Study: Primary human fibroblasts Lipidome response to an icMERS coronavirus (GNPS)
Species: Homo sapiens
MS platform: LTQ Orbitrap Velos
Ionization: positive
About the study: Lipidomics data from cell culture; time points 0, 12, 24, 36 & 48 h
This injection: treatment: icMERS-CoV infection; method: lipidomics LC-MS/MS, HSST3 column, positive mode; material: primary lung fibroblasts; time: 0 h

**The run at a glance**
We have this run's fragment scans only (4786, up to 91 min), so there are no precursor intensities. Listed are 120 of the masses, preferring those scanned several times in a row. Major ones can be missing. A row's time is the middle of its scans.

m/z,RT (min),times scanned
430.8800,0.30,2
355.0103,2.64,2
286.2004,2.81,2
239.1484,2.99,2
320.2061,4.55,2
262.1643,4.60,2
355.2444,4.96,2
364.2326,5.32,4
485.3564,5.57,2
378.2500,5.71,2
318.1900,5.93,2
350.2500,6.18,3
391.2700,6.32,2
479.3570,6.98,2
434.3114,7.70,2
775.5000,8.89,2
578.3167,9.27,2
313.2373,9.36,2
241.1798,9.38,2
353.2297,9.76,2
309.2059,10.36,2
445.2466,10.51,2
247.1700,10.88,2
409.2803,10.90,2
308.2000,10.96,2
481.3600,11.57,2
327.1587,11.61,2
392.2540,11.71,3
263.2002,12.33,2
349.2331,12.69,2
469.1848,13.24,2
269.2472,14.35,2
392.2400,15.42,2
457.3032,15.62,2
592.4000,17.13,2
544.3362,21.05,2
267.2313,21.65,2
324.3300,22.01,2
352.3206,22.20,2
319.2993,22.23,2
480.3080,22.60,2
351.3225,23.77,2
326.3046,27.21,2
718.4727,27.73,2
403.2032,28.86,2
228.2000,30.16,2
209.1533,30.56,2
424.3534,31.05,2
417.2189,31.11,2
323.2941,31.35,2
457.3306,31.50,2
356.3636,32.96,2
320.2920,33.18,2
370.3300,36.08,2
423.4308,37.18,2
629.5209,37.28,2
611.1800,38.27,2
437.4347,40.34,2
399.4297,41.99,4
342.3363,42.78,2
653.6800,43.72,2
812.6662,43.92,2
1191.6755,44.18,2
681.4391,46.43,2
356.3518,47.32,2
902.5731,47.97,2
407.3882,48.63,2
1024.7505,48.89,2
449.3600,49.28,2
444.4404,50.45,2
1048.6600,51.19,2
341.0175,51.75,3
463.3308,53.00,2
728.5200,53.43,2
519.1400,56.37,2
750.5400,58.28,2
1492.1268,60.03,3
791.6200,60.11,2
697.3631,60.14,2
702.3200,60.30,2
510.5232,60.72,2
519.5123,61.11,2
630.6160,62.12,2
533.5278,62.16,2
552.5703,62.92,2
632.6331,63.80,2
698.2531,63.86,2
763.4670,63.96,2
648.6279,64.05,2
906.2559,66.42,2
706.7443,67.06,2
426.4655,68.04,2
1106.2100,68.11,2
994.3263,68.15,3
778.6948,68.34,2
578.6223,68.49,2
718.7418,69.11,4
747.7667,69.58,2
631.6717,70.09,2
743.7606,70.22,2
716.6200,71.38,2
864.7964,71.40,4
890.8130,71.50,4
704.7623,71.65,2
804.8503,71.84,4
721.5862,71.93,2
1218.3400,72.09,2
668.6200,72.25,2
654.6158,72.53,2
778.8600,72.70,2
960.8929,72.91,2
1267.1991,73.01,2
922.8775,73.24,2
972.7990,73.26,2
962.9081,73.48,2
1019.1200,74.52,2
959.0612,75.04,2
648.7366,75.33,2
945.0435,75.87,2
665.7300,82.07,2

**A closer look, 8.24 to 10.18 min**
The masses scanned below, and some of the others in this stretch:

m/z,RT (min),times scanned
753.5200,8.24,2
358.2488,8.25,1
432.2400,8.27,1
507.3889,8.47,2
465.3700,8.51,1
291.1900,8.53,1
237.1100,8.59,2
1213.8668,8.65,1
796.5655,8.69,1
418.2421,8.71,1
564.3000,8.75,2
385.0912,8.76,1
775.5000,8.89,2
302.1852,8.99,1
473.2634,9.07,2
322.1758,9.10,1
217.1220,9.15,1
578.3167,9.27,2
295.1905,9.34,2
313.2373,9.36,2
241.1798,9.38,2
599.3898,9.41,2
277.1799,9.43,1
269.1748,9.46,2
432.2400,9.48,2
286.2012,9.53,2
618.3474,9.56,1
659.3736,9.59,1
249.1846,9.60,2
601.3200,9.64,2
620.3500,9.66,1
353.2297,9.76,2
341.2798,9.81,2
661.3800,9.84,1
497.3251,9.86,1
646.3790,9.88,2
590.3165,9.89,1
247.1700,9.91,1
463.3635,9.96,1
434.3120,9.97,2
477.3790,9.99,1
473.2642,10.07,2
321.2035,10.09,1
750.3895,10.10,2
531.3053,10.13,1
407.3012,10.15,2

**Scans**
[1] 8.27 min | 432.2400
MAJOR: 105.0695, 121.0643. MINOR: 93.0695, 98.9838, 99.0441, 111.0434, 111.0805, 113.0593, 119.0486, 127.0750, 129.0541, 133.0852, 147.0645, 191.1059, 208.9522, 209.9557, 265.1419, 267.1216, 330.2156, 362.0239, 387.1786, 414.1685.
Tentative composition C24H34NO6+. This scan alone may not settle the call.
Annotated peaks: 387.1786 C22H27O6+ | 267.1216 C14H19O5+ | 191.1059 C12H15O2+ | 147.0645 C6H11O4+ | 129.0541 C6H9O3+ | 121.0643 C8H9O+ | 105.0695 C8H9+

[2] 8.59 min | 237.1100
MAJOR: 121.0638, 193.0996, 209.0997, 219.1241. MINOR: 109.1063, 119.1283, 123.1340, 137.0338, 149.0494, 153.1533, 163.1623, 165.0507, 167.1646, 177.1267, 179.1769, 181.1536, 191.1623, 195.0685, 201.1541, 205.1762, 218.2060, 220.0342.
The ion is C13H17O4+. This scan alone may not settle the call. Much of the strong signal is not assigned to this ion.

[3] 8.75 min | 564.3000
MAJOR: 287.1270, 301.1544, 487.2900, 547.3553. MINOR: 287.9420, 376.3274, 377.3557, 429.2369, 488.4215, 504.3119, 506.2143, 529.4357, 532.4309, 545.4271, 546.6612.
Likely formula C26H42O12 ([M+NH4]+, ion C26H46NO12+). Likely class: Carboxylic acids and derivatives. This scan alone may not settle the call.
Annotated peaks: 487.2900 C25H43O9+ | 287.1270 C17H19O4+

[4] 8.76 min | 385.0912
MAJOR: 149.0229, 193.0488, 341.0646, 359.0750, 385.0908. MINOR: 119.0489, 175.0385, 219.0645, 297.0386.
Tentatively O=C1OCCOC(=O)c2ccc(cc2)C(=O)OCCOC(=O)c2ccc1cc2 or a related isomer (C20H16O8, [M+H]+).
Possible structures for C20H16O8 [M+H]+ (probability): O=C1OCCOC(=O)c2ccc(cc2)C(=O)OCCOC(=O)c2ccc1cc2 (0.36) | O=C1OCCOC(=O)c2cccc(c2)C(=O)OCCOC(=O)c2cccc1c2 (0.05) | something else (0.59)
Annotated peaks: 385.0908 C20H17O8+ precursor | 359.0750 C18H15O8+ | 341.0646 C18H13O7+ | 193.0488 C10H9O4+ | 175.0385 C10H7O3+ | 149.0229 C8H5O3+ | 119.0489 C8H7O+

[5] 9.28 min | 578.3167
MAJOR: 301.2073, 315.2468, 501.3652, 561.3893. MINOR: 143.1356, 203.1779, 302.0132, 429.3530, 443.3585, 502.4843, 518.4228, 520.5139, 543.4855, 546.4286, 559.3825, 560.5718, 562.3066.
The ion is C27H48NO12+. This scan alone may not settle the call. Much of the strong signal is not assigned to this ion.

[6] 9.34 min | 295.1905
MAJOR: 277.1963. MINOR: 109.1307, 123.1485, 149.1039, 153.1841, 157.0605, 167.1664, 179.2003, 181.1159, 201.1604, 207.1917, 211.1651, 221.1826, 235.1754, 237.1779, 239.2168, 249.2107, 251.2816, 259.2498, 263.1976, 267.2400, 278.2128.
Tentative composition C17H27O4+. This scan alone may not settle the call. Much of the strong signal is not assigned to this ion.

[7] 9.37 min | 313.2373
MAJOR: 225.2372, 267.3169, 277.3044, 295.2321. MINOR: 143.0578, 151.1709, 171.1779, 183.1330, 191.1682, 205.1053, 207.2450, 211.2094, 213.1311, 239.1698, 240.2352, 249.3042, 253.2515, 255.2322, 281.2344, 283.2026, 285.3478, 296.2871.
Tentative composition C18H33O4+. This scan alone may not settle the call. Much of the strong signal is not assigned to this ion.

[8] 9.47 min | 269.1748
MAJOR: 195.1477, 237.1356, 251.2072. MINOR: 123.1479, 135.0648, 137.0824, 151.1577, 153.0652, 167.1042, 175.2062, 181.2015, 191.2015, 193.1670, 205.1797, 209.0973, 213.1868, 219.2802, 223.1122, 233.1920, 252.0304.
The ion is C15H25O4+. This scan alone may not settle the call. Much of the strong signal is not assigned to this ion.

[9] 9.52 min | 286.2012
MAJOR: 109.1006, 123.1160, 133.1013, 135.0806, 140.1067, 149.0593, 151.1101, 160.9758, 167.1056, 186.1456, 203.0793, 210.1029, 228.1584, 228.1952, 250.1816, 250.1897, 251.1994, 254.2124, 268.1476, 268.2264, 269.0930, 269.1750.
Tentative composition C15H28NO4+.
Annotated peaks: 269.1750 C15H25O4+ | 250.1816 C15H24NO2+ | 228.1952 C13H26NO2+ | 228.1584 C12H22NO3+ | 167.1056 C10H15O2+ | 151.1101 C10H15O+ | 149.0593 C9H9O2+ | 140.1067 C8H14NO+ | 135.0806 C9H11O+ | 133.1013 C10H13+ | 123.1160 C9H15+ | 109.1006 C8H13+

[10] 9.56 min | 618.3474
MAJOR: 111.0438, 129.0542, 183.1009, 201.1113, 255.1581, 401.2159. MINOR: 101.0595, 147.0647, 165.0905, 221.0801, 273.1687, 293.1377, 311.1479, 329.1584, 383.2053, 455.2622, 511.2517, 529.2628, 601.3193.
[M+NH4]+ of C30H48O12, probably (AA-BD)3 cyclic, O=C1CCCCC(=O)OCCCCOC(=O)CCCCC(=O)OCCCCOC(=O)CCCCC(=O)OCCCCO1. Likely class: Carboxylic acids and derivatives.
Possible structures for C30H48O12 [M+NH4]+ (probability): (AA-BD)3 cyclic, O=C1CCCCC(=O)OCCCCOC(=O)CCCCC(=O)OCCCCOC(=O)CCCCC(=O)OCCCCO1 (0.82) | something else (0.18)
Annotated peaks: 401.2159 C20H33O8+ | 383.2053 C20H31O7+ | 329.1584 C16H25O7+ | 311.1479 C16H23O6+ | 255.1581 C14H23O4+ | 201.1113 C10H17O4+ | 183.1009 C10H15O3+ | 147.0647 C6H11O4+ | 129.0542 C6H9O3+ | 111.0438 C6H7O2+ | 101.0595 C5H9O2+

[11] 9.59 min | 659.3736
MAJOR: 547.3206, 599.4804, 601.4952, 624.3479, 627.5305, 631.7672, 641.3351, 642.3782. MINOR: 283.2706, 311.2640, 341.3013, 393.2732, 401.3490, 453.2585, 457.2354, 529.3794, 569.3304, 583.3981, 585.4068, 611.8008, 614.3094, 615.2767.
The ion is C32H55N2O12+. This ion alone may not settle the call.

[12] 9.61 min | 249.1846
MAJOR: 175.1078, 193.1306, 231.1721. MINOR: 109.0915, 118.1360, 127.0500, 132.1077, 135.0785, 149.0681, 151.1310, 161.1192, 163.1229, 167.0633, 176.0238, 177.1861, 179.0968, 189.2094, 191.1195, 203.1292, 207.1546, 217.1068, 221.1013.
Likely formula C16H24O2 ([M+H]+, ion C16H25O2+).
Annotated peaks: 231.1721 C16H23O+

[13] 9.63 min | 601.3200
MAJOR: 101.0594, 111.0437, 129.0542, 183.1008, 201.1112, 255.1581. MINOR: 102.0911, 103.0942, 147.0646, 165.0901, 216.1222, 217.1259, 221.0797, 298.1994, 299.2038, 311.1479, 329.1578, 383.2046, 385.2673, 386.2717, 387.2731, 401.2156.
Comes out with scan 10, and together they fit one molecule, C30H48O12, as [M+NH4]+ there and [M+H]+ here. Likely (AA-BD)3 cyclic, O=C1CCCCC(=O)OCCCCOC(=O)CCCCC(=O)OCCCCOC(=O)CCCCC(=O)OCCCCO1 or a close isomer (C30H48O12, [M+H]+). Likely class: Carboxylic acids and derivatives.
Possible structures for C30H48O12 [M+H]+ (probability): (AA-BD)3 cyclic, O=C1CCCCC(=O)OCCCCOC(=O)CCCCC(=O)OCCCCOC(=O)CCCCC(=O)OCCCCO1 (0.40) | something else (0.60)
Annotated peaks: 401.2156 C20H33O8+ | 329.1578 C16H25O7+ | 311.1479 C16H23O6+ | 255.1581 C14H23O4+ | 201.1112 C10H17O4+ | 183.1008 C10H15O3+ | 147.0646 C6H11O4+ | 129.0542 C6H9O3+ | 111.0437 C6H7O2+ | 101.0594 C5H9O2+

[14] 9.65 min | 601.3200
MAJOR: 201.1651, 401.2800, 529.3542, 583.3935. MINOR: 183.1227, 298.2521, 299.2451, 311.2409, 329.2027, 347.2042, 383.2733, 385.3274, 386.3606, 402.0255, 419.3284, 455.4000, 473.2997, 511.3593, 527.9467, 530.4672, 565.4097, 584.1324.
Comes out with scan 10, and together they fit one molecule, C30H48O12, as [M+NH4]+ there and [M+H]+ here. That would make the ion C30H49O12+.

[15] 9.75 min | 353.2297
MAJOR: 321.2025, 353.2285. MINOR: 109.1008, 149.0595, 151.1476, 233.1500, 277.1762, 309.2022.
Losses from the precursor: CH4O to 321.2025. Fragments with one fitting formula: 151.1476 C11H19+. No confident formula. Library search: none.

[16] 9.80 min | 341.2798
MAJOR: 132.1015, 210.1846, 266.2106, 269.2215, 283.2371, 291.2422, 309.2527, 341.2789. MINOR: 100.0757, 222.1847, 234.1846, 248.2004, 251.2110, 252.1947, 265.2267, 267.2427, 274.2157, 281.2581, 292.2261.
Losses from the precursor: CH4O to 309.2527. Tentative formulas, best first: C19H37N2O3+ 0.70. If right, neutral C19H36N2O3, [M+H]+. If C19H37N2O3+: fragment formulas: 309.2527 C18H33N2O2+, 292.2261 C18H30NO2+, 291.2422 C18H31N2O+, 283.2371 C16H31N2O2+, 269.2215 C15H29N2O2+, 266.2106 C16H28NO2+, 265.2267 C16H29N2O+, 251.2110 C15H27N2O+, 210.1846 C13H24NO+, 132.1015 C6H14NO2+. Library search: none.

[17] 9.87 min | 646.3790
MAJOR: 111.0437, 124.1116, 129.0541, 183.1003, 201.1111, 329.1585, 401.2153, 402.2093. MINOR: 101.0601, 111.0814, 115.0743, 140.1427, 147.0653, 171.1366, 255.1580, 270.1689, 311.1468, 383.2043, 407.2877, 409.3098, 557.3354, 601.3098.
Tentative composition C32H56NO12+.
Annotated peaks: 402.2093 C19H32NO8+ | 401.2153 C20H33O8+ | 383.2043 C20H31O7+ | 329.1585 C16H25O7+ | 311.1468 C16H23O6+ | 270.1689 C14H24NO4+ | 255.1580 C14H23O4+ | 201.1111 C10H17O4+ | 183.1003 C10H15O3+ | 147.0653 C6H11O4+ | 129.0541 C6H9O3+ | 115.0743 C6H11O2+ | 111.0437 C6H7O2+ | 101.0601 C5H9O2+

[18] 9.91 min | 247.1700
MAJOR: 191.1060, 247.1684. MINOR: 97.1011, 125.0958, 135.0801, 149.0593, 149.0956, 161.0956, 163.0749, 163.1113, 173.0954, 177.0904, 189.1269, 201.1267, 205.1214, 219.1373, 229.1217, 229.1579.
Likely formula C16H22O2 ([M+H]+, ion C16H23O2+).
Annotated peaks: 247.1684 C16H23O2+ precursor | 229.1579 C16H21O+ | 219.1373 C14H19O2+ | 191.1060 C12H15O2+ | 163.1113 C11H15O+ | 149.0593 C9H9O2+ | 125.0958 C8H13O+ | 97.1011 C7H13+

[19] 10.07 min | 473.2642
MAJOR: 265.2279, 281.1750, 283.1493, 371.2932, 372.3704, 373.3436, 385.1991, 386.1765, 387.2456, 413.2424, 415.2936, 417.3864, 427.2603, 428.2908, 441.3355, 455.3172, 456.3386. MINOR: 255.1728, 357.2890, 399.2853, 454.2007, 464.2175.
Losses from the precursor: CH2O2 to 427.2603, C2H4O2 to 413.2424. No confident formula. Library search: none.

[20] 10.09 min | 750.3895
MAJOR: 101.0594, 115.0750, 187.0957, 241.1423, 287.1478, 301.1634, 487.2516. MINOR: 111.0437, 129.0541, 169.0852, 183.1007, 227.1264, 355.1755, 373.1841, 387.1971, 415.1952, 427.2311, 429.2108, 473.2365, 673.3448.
Likely formula C35H56O16 ([M+NH4]+, ion C35H60NO16+).
Annotated peaks: 487.2516 C24H39O10+ | 473.2365 C23H37O10+ | 373.1841 C18H29O8+ | 301.1634 C15H25O6+ | 287.1478 C14H23O6+ | 241.1423 C13H21O4+ | 227.1264 C12H19O4+ | 187.0957 C9H15O4+ | 183.1007 C10H15O3+ | 169.0852 C9H13O3+ | 129.0541 C6H9O3+ | 115.0750 C6H11O2+ | 111.0437 C6H7O2+ | 101.0594 C5H9O2+

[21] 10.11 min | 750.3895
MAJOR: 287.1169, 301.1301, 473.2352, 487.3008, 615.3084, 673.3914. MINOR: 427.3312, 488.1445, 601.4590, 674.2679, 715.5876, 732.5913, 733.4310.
The ion is C35H60NO16+. This scan alone may not settle the call.
Annotated peaks: 473.2352 C23H37O10+

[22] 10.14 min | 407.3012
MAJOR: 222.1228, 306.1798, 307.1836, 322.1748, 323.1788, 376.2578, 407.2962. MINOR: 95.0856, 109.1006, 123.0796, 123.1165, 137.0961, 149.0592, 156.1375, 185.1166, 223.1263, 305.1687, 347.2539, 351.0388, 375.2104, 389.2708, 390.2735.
Losses from the precursor: NH3 to 390.2735, CH5N to 376.2578. Fragments with one fitting formula: 123.1165 C9H15+. No confident formula. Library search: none.

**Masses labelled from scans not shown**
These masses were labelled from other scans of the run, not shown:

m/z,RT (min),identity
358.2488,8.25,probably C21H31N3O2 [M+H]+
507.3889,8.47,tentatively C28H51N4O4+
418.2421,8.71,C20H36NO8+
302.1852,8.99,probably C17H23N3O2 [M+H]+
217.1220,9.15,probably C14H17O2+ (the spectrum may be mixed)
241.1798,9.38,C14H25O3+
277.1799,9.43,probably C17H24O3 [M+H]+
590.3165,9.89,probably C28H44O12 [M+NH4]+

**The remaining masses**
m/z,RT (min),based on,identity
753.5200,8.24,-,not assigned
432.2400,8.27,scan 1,tentatively C24H34NO6+
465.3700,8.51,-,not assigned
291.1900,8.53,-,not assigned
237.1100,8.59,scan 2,probably C13H17O4+ (the spectrum may be mixed)
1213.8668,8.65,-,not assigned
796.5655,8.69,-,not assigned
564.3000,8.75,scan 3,probably C26H42O12 [M+NH4]+
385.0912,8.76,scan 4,"tentatively O=C1OCCOC(=O)c2ccc(cc2)C(=O)OCCOC(=O)c2ccc1cc2 or an isomer, C20H16O8 [M+H]+, usually a lab contaminant"
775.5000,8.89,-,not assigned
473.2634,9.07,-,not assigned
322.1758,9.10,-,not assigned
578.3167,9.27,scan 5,probably C27H48NO12+ (the spectrum may be mixed)
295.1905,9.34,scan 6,tentatively C17H27O4+ (the spectrum may be mixed)
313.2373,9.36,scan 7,tentatively C18H33O4+ (the spectrum may be mixed)
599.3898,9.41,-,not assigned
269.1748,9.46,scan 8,probably C15H25O4+ (the spectrum may be mixed)
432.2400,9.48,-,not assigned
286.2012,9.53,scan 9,tentatively C15H28NO4+
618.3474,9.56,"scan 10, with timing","probably [M+NH4]+ of the molecule that gives 601.3200 (likely (AA-BD)3 cyclic or an isomer), usually a lab contaminant"
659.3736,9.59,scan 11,probably C32H55N2O12+
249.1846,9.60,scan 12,probably C16H24O2 [M+H]+
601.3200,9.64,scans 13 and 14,"likely (AA-BD)3 cyclic or an isomer, C30H48O12 [M+H]+, usually a lab contaminant"
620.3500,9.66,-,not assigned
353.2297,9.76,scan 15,not assigned
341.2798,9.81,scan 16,not assigned
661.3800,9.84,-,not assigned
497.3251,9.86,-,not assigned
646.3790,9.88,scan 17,tentatively C32H56NO12+
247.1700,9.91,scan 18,probably C16H22O2 [M+H]+
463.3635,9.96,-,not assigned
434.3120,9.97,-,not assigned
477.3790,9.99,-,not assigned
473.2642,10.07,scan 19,not assigned
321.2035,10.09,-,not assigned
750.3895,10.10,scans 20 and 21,probably C35H56O16 [M+NH4]+
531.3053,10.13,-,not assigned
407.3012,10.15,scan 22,not assigned

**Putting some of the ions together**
- At 9.64 min, 2 masses probably come from one molecule, likely (AA-BD)3 cyclic or an isomer (C30H48O12), usually a lab contaminant: 601.3200 [M+H]+ and 618.3474 [M+NH4]+.